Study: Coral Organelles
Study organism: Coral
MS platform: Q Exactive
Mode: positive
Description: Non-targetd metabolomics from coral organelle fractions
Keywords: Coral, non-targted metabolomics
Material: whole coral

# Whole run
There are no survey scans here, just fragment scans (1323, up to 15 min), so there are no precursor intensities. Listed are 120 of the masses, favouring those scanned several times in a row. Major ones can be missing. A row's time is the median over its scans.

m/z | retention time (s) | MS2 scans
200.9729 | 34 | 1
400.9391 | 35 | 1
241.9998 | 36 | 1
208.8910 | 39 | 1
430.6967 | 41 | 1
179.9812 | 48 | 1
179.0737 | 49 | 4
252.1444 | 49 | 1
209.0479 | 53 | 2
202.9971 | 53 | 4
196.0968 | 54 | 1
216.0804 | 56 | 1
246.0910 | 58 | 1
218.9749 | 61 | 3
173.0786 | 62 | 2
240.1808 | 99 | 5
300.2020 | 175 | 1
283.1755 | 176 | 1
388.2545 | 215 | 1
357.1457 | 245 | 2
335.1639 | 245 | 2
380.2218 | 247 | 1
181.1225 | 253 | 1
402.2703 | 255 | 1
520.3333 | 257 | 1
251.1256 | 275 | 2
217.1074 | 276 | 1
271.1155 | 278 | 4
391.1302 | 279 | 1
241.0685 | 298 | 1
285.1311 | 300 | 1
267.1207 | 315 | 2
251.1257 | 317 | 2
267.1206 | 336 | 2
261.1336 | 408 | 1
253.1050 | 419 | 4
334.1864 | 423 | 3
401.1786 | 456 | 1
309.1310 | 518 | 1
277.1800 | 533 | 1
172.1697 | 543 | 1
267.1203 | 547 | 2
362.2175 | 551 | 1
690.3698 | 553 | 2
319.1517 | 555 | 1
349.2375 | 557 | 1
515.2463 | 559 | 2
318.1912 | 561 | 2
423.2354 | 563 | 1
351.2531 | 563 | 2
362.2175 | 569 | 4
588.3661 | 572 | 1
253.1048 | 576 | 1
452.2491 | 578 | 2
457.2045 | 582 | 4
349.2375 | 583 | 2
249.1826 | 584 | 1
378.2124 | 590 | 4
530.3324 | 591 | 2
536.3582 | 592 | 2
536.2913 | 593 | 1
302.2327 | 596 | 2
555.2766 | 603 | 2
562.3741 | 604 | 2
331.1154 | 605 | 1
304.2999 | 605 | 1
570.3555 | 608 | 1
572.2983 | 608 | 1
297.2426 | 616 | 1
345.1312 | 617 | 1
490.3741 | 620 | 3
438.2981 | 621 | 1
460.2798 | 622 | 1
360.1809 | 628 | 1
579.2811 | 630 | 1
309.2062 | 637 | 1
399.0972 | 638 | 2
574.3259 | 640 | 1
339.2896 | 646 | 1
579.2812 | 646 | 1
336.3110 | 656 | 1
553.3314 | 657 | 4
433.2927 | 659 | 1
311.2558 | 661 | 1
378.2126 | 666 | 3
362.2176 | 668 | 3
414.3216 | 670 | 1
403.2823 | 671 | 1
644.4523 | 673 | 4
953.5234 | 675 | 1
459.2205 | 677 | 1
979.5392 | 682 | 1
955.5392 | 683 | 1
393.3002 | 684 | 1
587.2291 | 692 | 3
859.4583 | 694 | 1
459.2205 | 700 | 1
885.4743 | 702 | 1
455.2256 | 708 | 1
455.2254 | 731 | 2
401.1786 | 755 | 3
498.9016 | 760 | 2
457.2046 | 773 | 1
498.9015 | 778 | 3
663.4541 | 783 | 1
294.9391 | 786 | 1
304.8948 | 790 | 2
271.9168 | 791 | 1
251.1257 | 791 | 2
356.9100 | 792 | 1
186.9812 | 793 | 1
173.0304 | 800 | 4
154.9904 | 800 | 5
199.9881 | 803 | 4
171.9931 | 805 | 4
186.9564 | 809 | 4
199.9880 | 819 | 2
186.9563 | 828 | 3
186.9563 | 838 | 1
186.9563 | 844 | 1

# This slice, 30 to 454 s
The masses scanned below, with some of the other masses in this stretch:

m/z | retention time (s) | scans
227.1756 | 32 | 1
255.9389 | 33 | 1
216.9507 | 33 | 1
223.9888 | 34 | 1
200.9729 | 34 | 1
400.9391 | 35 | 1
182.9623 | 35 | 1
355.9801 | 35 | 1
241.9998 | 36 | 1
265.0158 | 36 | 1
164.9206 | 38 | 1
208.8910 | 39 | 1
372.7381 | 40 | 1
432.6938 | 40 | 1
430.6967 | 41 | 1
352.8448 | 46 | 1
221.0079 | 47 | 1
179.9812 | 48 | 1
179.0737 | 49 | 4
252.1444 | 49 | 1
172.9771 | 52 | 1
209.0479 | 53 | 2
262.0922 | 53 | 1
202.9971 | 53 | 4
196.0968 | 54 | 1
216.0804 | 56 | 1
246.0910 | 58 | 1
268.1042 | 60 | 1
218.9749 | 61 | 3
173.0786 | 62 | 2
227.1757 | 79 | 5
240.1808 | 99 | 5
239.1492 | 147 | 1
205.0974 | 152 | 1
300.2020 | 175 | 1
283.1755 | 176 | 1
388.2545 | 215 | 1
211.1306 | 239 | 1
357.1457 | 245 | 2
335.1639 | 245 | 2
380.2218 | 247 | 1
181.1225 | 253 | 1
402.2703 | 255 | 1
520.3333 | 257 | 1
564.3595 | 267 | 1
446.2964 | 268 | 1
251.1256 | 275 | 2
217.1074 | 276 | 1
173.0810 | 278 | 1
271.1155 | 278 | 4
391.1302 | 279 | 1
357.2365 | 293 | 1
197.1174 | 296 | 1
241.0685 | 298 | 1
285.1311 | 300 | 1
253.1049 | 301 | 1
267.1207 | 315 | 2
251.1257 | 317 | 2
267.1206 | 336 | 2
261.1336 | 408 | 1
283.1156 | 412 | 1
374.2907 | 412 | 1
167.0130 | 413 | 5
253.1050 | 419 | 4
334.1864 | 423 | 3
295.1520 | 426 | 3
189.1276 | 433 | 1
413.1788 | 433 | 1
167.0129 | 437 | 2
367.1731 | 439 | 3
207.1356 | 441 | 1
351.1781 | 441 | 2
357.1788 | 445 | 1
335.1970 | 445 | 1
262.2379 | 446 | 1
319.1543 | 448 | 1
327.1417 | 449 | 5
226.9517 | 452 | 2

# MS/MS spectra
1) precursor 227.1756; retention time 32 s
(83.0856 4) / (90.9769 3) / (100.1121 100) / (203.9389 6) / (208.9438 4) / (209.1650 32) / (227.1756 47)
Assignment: The ion is C12H23N2O2+. Confidence 1.00.
Peak formulas, by exact mass: 83.0856 C6H11+; 100.1121 C6H14N+; 209.1650 C12H21N2O+ loss of H2O; 227.1756 C12H23N2O2+ (precursor)

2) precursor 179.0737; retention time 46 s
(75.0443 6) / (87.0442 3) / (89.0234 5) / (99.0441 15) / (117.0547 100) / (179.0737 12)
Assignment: C7H14O3S, [M+H]+: C[S+](C)CCC(O)CC(=O)[O-] or an isomer (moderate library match). (Hydroxy acids and derivatives).
Peak formulas, by exact mass: 75.0443 C3H7O2+; 87.0442 C4H7O2+ loss of C3H8OS; 89.0234 C3H5O3+ loss of C4H10S; 99.0441 C5H7O2+; 117.0547 C5H9O3+ loss of C2H6S; 179.0737 C7H15O3S+ (precursor)

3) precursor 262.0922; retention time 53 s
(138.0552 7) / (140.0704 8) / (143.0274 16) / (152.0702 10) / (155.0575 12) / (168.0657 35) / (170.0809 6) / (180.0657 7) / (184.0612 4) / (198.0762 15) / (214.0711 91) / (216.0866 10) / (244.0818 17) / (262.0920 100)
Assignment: Likely formula C10H15NO7 ([M+H]+, ion C10H16NO7+). Confidence 0.92.
Chance of each structure for C10H15NO7 [M+H]+: COC1=C(NC(O)C(=O)O)CC(O)(CO)CC1=O (in silico) (0.06); O=C1CC(O)(CO)CC(NC(CO)C(=O)O)=C1O (in silico) (0.04); COC1=C(NCC(=O)O)CC(O)(CO)C(O)C1=O (in silico) (0.03); COC1=C(NCC(=O)O)C(O)C(O)(CO)CC1=O (in silico) (0.03); something else (0.84)
Peak formulas, by exact mass: 138.0552 C7H8NO2+; 140.0704 C7H10NO2+; 152.0702 C8H10NO2+; 155.0575 C7H9NO3+•; 168.0657 C8H10NO3+ loss of C2H6O4; 170.0809 C8H12NO3+ loss of C2H4O4; 180.0657 C9H10NO3+; 184.0612 C8H10NO4+ loss of C2H6O3; 198.0762 C9H12NO4+ loss of CH2O2 + H2O; 214.0711 C9H12NO5+ loss of CH4O2; 216.0866 C9H14NO5+ loss of CH2O2; 244.0818 C10H14NO6+ loss of H2O; 262.0920 C10H16NO7+ (precursor)

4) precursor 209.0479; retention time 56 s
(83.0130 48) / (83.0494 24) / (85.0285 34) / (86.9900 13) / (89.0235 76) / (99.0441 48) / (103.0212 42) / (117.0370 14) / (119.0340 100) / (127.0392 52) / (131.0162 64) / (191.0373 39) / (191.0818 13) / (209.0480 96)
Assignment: The ion is C7H13O5S+. Confidence 0.99.
Peak formulas, by exact mass: 83.0130 C4H3O2+; 83.0494 C5H7O+; 85.0285 C4H5O2+; 86.9900 C3H3OS+; 89.0235 C3H5O3+; 99.0441 C5H7O2+; 103.0212 C4H7OS+; 117.0370 C5H9OS+ loss of C2H4O4; 119.0340 C4H7O4+ loss of C3H6OS; 127.0392 C6H7O3+; 131.0162 C5H7O2S+ loss of C2H6O3; 191.0373 C7H11O4S+ loss of H2O; 209.0480 C7H13O5S+ (precursor)

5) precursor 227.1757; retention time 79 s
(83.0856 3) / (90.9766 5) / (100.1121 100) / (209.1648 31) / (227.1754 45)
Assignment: The ion is C12H23N2O2+. Confidence 1.00.
Peak formulas, by exact mass: 100.1121 C6H14N+; 209.1648 C12H21N2O+ loss of H2O; 227.1754 C12H23N2O2+ (precursor)

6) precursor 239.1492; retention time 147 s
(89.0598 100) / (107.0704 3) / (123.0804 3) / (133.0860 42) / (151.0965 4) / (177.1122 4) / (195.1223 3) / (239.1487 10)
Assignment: The ion is C10H23O6+. Confidence 1.00. Likely class: Organooxygen compounds. Possibly formed in the source.
Peak formulas, by exact mass: 89.0598 C4H9O2+; 133.0860 C6H13O3+; 239.1487 C10H23O6+ (precursor)

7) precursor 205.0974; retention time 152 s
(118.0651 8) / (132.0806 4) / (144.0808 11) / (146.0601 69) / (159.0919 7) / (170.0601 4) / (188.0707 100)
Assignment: Putatively Tryptophan (C11H12N2O2, [M+H]+): NC(Cc1c[nH]c2ccccc12)C(=O)O Ambiguous: O=C(O)CNCc1c[nH]c2ccccc12 fits too. Class: Organoheterocyclic compounds > Indoles and derivatives.
Peak formulas, by exact mass: 118.0651 C8H8N+ loss of C3H5NO2; 132.0806 C9H10N+ loss of C2H3NO2; 144.0808 C10H10N+ loss of CH3NO2; 146.0601 C9H8NO+ loss of C2H5NO; 159.0919 C10H11N2+ loss of CH2O2; 170.0601 C11H8NO+ loss of H2O + NH3; 188.0707 C11H10NO2+ loss of NH3

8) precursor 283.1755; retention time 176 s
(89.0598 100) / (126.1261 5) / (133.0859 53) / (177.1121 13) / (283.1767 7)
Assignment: Best structure, with high confidence: Hexaethylene glycol, OCCOCCOCCOCCOCCOCCO (C12H26O7, [M+H]+). Confidence 0.94. Likely class: Organooxygen compounds.
Chance of each structure for C12H26O7 [M+H]+: Hexaethylene glycol, OCCOCCOCCOCCOCCOCCO (0.94); something else (0.06)
Peak formulas, by exact mass: 89.0598 C4H9O2+ (piece *CCOCCO); 133.0859 C6H13O3+ (piece *CCOCCOCCO); 177.1121 C8H17O4+ (piece *CCOCCOCCOCCO); 283.1767 C12H27O7+ (precursor)

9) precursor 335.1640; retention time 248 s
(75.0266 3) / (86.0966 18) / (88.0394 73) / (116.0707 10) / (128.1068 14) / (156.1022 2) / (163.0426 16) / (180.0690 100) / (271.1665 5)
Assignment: Likely formula C14H26N2O5S ([M+H]+, ion C14H27N2O5S+). Confidence 0.95. Likely class: Carboxylic acids and derivatives.
Peak formulas, by exact mass: 86.0966 C5H12N+; 88.0394 C3H6NO2+; 116.0707 C5H10NO2+; 128.1068 C7H14NO+; 163.0426 C6H11O3S+; 180.0690 C6H14NO3S+

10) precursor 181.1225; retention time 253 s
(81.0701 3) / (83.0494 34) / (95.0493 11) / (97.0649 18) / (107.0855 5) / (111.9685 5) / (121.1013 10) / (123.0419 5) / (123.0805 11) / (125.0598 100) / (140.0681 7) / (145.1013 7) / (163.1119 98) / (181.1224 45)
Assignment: The ion is C11H17O2+. Confidence 1.00.
Peak formulas, by exact mass: 83.0494 C5H7O+ loss of C6H10O; 95.0493 C6H7O+ loss of C5H10O; 97.0649 C6H9O+ loss of C5H8O; 107.0855 C8H11+ loss of C3H6O2; 121.1013 C9H13+ loss of C2H4O2; 125.0598 C7H9O2+ loss of C4H8; 145.1013 C11H13+ loss of 2 H2O; 163.1119 C11H15O+ loss of H2O; 181.1224 C11H17O2+ (precursor)

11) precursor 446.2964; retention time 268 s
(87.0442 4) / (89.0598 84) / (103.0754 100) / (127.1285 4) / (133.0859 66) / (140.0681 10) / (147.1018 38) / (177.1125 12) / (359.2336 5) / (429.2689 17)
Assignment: Likely formula C19H40O10 ([M+NH4]+, ion C19H44NO10+). Confidence 0.97. Likely class: Organooxygen compounds.
Chance of each structure for C19H40O10 [M+NH4]+: nonaethylene glycol monomethyl ether, COCCOCCOCCOCCOCCOCCOCCOCCOCCO (0.50); something else (0.50)
Peak formulas, by exact mass: 87.0442 C4H7O2+; 89.0598 C4H9O2+; 103.0754 C5H11O2+; 133.0859 C6H13O3+; 147.1018 C7H15O3+; 177.1125 C8H17O4+; 429.2689 C19H41O10+ loss of NH3

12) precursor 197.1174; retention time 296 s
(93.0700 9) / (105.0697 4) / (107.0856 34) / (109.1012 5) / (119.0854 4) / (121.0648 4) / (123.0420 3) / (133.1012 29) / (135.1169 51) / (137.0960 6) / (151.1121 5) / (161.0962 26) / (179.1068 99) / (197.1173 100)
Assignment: Neutral formula C11H16O3 ([M+H]+); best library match Loliolide, SMILES CC1(C)CC(O)CC2(C)OC(=O)C=C12. Compound class: Organoheterocyclic compounds > Benzofurans.
Peak formulas, by exact mass: 93.0700 C7H9+; 105.0697 C8H9+ loss of C3H8O3; 107.0856 C8H11+ loss of C3H6O3; 109.1012 C8H13+ loss of C3H4O3; 119.0854 C9H11+ loss of C2H6O3; 121.0648 C8H9O+ loss of C3H8O2; 133.1012 C10H13+ loss of CH2O2 + H2O; 135.1169 C10H15+ loss of CH2O3; 137.0960 C9H13O+ loss of C2H4O2; 151.1121 C10H15O+ loss of CH2O2; 161.0962 C11H13O+ loss of 2 H2O; 179.1068 C11H15O2+ loss of H2O; 197.1173 C11H17O3+ (precursor)

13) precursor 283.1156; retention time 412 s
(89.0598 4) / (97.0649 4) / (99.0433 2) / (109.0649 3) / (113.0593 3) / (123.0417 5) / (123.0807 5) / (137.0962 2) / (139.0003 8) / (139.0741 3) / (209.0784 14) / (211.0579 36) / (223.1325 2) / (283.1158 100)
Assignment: Likely formula C12H20O6 ([M+Na]+, ion C12H20NaO6+). Confidence 0.97.
Peak formulas, by exact mass: 89.0598 C4H9O2+; 97.0649 C6H9O+; 99.0433 C5H7O2+; 109.0649 C7H9O+; 113.0593 C6H9O2+; 137.0962 C9H13O+; 139.0003 C4H4NaO4+; 209.0784 C9H14NaO4+ loss of C3H6O2; 211.0579 C8H12NaO5+ loss of C4H8O; 283.1158 C12H20NaO6+ (precursor)

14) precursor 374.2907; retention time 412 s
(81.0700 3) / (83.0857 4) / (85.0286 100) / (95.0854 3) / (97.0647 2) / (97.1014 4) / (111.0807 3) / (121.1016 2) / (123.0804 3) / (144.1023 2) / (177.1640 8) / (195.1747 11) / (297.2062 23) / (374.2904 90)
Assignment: Lipid: CAR 13:0;O (C20H39NO5, [M+H]+).
Peak formulas, by exact mass: 85.0286 C4H5O2+; 177.1640 C13H21+; 195.1747 C13H23O+; 297.2062 C17H29O4+; 374.2904 C20H40NO5+ (precursor)

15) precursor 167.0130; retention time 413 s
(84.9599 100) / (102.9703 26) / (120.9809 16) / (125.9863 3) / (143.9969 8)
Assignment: Reads as inorganic or metal-containing ion. Confidence 0.80.

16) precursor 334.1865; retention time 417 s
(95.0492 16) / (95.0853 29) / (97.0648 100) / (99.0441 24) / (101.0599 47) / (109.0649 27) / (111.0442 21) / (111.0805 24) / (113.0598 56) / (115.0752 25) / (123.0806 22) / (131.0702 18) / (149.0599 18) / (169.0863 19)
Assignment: Likely formula C15H24O7 ([M+NH4]+, ion C15H28NO7+). Confidence 0.88.
Chance of each structure for C15H24O7 [M+NH4]+: CC1(C)OCC(C2OC(C)(C)OC2C2OC(C)(C)OC2=O)O1 (0.11); something else (0.89)
Peak formulas, by exact mass: 95.0492 C6H7O+; 95.0853 C7H11+; 97.0648 C6H9O+; 99.0441 C5H7O2+; 101.0599 C5H9O2+; 109.0649 C7H9O+; 111.0442 C6H7O2+; 111.0805 C7H11O+; 113.0598 C6H9O2+; 115.0752 C6H11O2+; 131.0702 C6H11O3+; 149.0599 C9H9O2+; 169.0863 C9H13O3+

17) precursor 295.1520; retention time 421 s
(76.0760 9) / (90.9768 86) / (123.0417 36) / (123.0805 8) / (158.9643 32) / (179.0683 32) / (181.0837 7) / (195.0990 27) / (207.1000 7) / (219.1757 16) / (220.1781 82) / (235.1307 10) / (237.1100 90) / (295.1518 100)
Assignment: Best ion formula, uncertain: C14H24NaO5+.

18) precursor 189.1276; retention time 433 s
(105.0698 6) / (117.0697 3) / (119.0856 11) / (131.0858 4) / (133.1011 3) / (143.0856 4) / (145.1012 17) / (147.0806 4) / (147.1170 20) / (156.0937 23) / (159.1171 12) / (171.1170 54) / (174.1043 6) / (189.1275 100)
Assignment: The ion is C13H17O+. Confidence 1.00.
Peak formulas, by exact mass: 105.0698 C8H9+ loss of C5H8O; 117.0697 C9H9+ loss of C4H8O; 119.0856 C9H11+ loss of C4H6O; 131.0858 C10H11+ loss of C3H6O; 133.1011 C10H13+ loss of C3H4O; 143.0856 C11H11+ loss of C2H6O; 145.1012 C11H13+ loss of C2H4O; 147.0806 C10H11O+ loss of C3H6; 147.1170 C11H15+ loss of C2H2O; 156.0937 C12H12+•; 159.1171 C12H15+ loss of CH2O; 171.1170 C13H15+ loss of H2O; 174.1043 C12H14O+•; 189.1275 C13H17O+ (precursor)

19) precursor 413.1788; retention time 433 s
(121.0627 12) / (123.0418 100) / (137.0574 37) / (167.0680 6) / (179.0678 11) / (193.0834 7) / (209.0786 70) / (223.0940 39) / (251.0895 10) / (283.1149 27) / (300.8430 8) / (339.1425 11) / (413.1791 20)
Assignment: Best ion formula, uncertain: C18H30NaO9+. Confidence 0.66.
Peak formulas, by exact mass: 121.0627 C6H10NaO+; 137.0574 C6H10NaO2+; 167.0680 C7H12NaO3+; 179.0678 C8H12NaO3+; 193.0834 C9H14NaO3+; 209.0786 C9H14NaO4+; 223.0940 C10H16NaO4+; 251.0895 C11H16NaO5+; 283.1149 C12H20NaO6+; 339.1425 C15H24NaO7+ loss of C3H6O2; 413.1791 C18H30NaO9+ (precursor)

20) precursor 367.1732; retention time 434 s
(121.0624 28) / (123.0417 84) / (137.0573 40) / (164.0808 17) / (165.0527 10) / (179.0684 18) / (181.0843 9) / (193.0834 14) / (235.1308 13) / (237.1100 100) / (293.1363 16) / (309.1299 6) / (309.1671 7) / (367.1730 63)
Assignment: Likely formula C17H28O7 ([M+Na]+, ion C17H28NaO7+). Confidence 0.83.
Peak formulas, by exact mass: 121.0624 C6H10NaO+; 137.0573 C6H10NaO2+; 165.0527 C7H10NaO3+; 179.0684 C8H12NaO3+; 181.0843 C8H14NaO3+; 193.0834 C9H14NaO3+; 235.1308 C12H20NaO3+; 237.1100 C11H18NaO4+; 293.1363 C14H22NaO5+ loss of C3H6O2; 309.1671 C15H26NaO5+ loss of C2H2O2; 367.1730 C17H28NaO7+ (precursor)

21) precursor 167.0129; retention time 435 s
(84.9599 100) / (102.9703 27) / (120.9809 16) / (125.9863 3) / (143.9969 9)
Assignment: Reads as inorganic or metal-containing ion. Confidence 0.80.

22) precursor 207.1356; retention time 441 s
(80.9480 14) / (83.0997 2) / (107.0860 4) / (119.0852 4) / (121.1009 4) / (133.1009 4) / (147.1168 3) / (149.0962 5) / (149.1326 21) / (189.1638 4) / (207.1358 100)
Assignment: Best ion formula, uncertain: C11H20NaO2+. Confidence 0.69.
Peak formulas, by exact mass: 107.0860 C8H11+; 119.0852 C9H11+; 121.1009 C9H13+; 133.1009 C10H13+; 147.1168 C11H15+; 149.1326 C11H17+; 207.1358 C11H20NaO2+ (precursor)

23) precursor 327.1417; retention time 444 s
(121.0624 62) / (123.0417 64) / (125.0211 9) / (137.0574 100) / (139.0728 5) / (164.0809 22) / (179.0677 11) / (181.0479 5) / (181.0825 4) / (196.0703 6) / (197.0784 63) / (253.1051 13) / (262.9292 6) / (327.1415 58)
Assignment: Likely formula C14H24O7 ([M+Na]+, ion C14H24NaO7+). Confidence 0.87.
Peak formulas, by exact mass: 121.0624 C6H10NaO+; 125.0211 C4H6NaO3+; 137.0574 C6H10NaO2+; 139.0728 C6H12NaO2+; 179.0677 C8H12NaO3+; 181.0479 C7H10NaO4+; 197.0784 C8H14NaO4+; 253.1051 C11H18NaO5+ loss of C3H6O2; 327.1415 C14H24NaO7+ (precursor)

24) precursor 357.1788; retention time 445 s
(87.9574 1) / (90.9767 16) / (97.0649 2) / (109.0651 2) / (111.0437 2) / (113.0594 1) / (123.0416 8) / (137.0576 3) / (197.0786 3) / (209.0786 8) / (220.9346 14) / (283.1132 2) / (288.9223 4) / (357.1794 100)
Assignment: The ion is C18H26N2NaO4+. This ion alone may not settle the call.

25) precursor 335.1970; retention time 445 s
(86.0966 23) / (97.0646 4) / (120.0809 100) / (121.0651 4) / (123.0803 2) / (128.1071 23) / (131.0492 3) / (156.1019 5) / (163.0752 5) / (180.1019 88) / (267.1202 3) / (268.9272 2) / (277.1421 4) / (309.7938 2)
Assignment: Tentatively COC(=O)C(Cc1ccccc1)NC(=O)C(CC(C)C)NC(C)=O or a related isomer (C18H26N2O4, [M+H]+). Confidence 0.63. Likely class: Carboxylic acids and derivatives.
Peak formulas, by exact mass: 86.0966 C5H12N+; 120.0809 C8H10N+; 128.1071 C7H14NO+; 156.1019 C8H14NO2+; 163.0752 C10H11O2+; 180.1019 C10H14NO2+

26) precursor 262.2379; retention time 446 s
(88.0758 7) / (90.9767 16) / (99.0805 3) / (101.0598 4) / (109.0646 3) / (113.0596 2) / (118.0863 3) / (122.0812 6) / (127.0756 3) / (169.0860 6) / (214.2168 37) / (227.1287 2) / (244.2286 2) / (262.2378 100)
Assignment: Best ion formula, uncertain: C14H32NO3+. Confidence 0.69.
Chance of each structure for C14H32NO3 [M]+: CCCCCCCCCC[N+](O)(CCO)CCO (in silico) (0.14); something else (0.86)
Peak formulas, by exact mass: 88.0758 C4H10NO+; 99.0805 C6H11O+; 101.0598 C5H9O2+; 109.0646 C7H9O+; 113.0596 C6H9O2+; 118.0863 C5H12NO2+; 122.0812 C4H12NO3+; 127.0756 C7H11O2+; 214.2168 C13H28NO+ loss of CH4O2; 262.2378 C14H32NO3+ (precursor)

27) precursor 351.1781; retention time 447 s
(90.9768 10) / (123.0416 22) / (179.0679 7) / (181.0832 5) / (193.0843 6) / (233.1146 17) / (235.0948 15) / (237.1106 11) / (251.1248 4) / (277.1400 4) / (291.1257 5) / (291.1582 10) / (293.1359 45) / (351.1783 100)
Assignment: Likely formula C17H28O6 ([M+Na]+, ion C17H28NaO6+). Confidence 0.84.
Peak formulas, by exact mass: 179.0679 C8H12NaO3+; 181.0832 C8H14NaO3+; 193.0843 C9H14NaO3+; 233.1146 C12H18NaO3+; 235.0948 C11H16NaO4+; 237.1106 C11H18NaO4+; 251.1248 C12H20NaO4+; 293.1359 C14H22NaO5+ loss of C3H6O; 351.1783 C17H28NaO6+ (precursor)

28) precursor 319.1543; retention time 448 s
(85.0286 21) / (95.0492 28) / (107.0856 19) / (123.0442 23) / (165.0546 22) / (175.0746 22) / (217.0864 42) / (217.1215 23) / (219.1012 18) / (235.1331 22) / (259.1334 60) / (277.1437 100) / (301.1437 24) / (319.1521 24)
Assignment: Likely formula C18H22O5 ([M+H]+, ion C18H23O5+). Confidence 0.89.
Peak formulas, by exact mass: 85.0286 C4H5O2+; 95.0492 C6H7O+; 107.0856 C8H11+; 165.0546 C9H9O3+; 175.0746 C11H11O2+; 217.0864 C13H13O3+; 219.1012 C13H15O3+; 235.1331 C14H19O3+ loss of C4H4O2; 259.1334 C16H19O3+ loss of C2H4O2; 277.1437 C16H21O4+ loss of C2H2O; 301.1437 C18H21O4+ loss of H2O; 319.1521 C18H23O5+ (precursor)

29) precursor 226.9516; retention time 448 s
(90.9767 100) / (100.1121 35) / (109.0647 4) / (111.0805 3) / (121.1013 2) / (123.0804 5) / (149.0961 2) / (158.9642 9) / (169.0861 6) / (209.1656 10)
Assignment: Reads as salt cluster ion. Confidence 0.97.

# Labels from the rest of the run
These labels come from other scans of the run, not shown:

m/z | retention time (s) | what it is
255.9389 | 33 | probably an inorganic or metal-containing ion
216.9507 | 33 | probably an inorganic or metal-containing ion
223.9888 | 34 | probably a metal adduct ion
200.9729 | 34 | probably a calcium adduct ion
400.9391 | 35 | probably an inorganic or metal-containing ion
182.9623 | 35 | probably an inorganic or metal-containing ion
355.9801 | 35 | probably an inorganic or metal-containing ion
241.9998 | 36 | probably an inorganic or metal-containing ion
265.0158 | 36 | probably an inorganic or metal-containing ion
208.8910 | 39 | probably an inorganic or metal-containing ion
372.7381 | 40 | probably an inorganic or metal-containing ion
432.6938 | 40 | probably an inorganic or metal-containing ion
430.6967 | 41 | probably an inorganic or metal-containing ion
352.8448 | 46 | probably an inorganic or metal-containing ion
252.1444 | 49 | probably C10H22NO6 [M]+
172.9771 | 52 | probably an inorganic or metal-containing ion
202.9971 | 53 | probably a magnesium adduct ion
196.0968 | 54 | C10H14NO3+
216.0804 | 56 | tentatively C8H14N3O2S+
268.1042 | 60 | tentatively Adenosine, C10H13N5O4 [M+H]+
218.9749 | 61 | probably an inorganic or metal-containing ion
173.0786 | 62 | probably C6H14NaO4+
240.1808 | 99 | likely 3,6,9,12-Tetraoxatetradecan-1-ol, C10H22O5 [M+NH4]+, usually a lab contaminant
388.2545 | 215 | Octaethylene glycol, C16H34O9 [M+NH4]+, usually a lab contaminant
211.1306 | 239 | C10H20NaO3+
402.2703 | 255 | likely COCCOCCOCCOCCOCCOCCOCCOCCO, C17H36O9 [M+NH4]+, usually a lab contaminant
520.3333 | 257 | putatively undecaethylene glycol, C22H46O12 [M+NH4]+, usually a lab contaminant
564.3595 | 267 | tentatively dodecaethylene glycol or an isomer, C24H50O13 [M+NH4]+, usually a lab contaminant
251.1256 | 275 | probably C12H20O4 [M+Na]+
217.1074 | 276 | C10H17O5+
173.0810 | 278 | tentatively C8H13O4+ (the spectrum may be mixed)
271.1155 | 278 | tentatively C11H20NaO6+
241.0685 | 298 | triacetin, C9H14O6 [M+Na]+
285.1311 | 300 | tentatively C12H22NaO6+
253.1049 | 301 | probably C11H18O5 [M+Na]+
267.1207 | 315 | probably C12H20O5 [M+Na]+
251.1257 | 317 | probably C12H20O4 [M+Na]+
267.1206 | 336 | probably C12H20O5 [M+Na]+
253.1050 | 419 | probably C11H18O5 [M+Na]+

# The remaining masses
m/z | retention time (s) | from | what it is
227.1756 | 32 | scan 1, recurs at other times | C12H23N2O2+ (perhaps background, or a peak's tail)
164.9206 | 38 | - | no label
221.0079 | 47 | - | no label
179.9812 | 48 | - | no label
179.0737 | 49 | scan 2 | tentatively C[S+](C)CCC(O)CC(=O)[O-] or an isomer, C7H14O3S [M+H]+
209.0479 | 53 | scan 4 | C7H13O5S+
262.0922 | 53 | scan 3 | probably C10H15NO7 [M+H]+
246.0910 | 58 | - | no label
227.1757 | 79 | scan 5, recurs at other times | C12H23N2O2+ (perhaps background, or a peak's tail)
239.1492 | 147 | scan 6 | C10H23O6+
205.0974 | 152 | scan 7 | putatively Tryptophan or an isomer, C11H12N2O2 [M+H]+
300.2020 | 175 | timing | probably [M+NH4]+ of the molecule that gives 283.1755 (Hexaethylene glycol), usually a lab contaminant
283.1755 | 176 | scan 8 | Hexaethylene glycol, C12H26O7 [M+H]+, usually a lab contaminant
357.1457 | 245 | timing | probably [M+Na]+ of the molecule that gives 335.1639 (C14H26N2O5S)
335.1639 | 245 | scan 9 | probably C14H26N2O5S [M+H]+
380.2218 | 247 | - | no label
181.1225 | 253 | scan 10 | C11H17O2+
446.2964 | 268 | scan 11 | probably C19H40O10 [M+NH4]+
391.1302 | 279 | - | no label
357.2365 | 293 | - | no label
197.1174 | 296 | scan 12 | putatively Loliolide, C11H16O3 [M+H]+
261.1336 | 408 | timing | probably [M+H]+ of the molecule that gives 283.1156 (C12H20O6)
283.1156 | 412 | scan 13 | probably C12H20O6 [M+Na]+
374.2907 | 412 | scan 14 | CAR 13:0;O, C20H39NO5 [M+H]+
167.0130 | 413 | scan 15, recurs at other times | probably an inorganic or metal-containing ion (perhaps background, or a peak's tail)
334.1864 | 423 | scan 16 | probably C15H24O7 [M+NH4]+
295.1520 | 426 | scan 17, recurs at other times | tentatively C14H24NaO5+ (perhaps background, or a peak's tail)
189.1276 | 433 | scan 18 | C13H17O+
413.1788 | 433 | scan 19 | tentatively C18H30NaO9+
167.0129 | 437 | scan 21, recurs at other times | probably an inorganic or metal-containing ion (perhaps background, or a peak's tail)
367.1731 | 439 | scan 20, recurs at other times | probably C17H28O7 [M+Na]+ (perhaps background, or a peak's tail)
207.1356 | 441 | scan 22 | tentatively C11H20NaO2+
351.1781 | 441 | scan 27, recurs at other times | probably C17H28O6 [M+Na]+ (perhaps background, or a peak's tail)
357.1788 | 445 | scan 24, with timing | probably [M+Na]+ of the molecule that gives 335.1970 (tentatively COC(=O)C(Cc1ccccc1)NC(=O)C(CC(C)C)NC(C)=O or an isomer)
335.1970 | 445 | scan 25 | tentatively COC(=O)C(Cc1ccccc1)NC(=O)C(CC(C)C)NC(C)=O or an isomer, C18H26N2O4 [M+H]+
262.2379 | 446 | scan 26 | tentatively C14H32NO3+
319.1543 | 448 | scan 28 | probably C18H22O5 [M+H]+
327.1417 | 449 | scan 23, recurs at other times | probably C14H24O7 [M+Na]+ (perhaps background, or a peak's tail)
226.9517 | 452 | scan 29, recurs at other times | probably a salt cluster ion (perhaps background, or a peak's tail)

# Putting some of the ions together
- At 176 s, 2 masses probably come from one molecule, Hexaethylene glycol (C12H26O7), usually a lab contaminant: 283.1755 [M+H]+ and 300.2020 [M+NH4]+.
- At 245 s, 2 masses probably come from one molecule, C14H26N2O5S: 335.1639 [M+H]+ and 357.1457 [M+Na]+.
- At 412 s, 2 masses probably come from one molecule, C12H20O6: 283.1156 [M+Na]+ and 261.1336 [M+H]+.
- At 445 s, 2 masses probably come from one molecule, tentatively COC(=O)C(Cc1ccccc1)NC(=O)C(CC(C)C)NC(C)=O or an isomer (C18H26N2O4): 335.1970 [M+H]+ and 357.1788 [M+Na]+.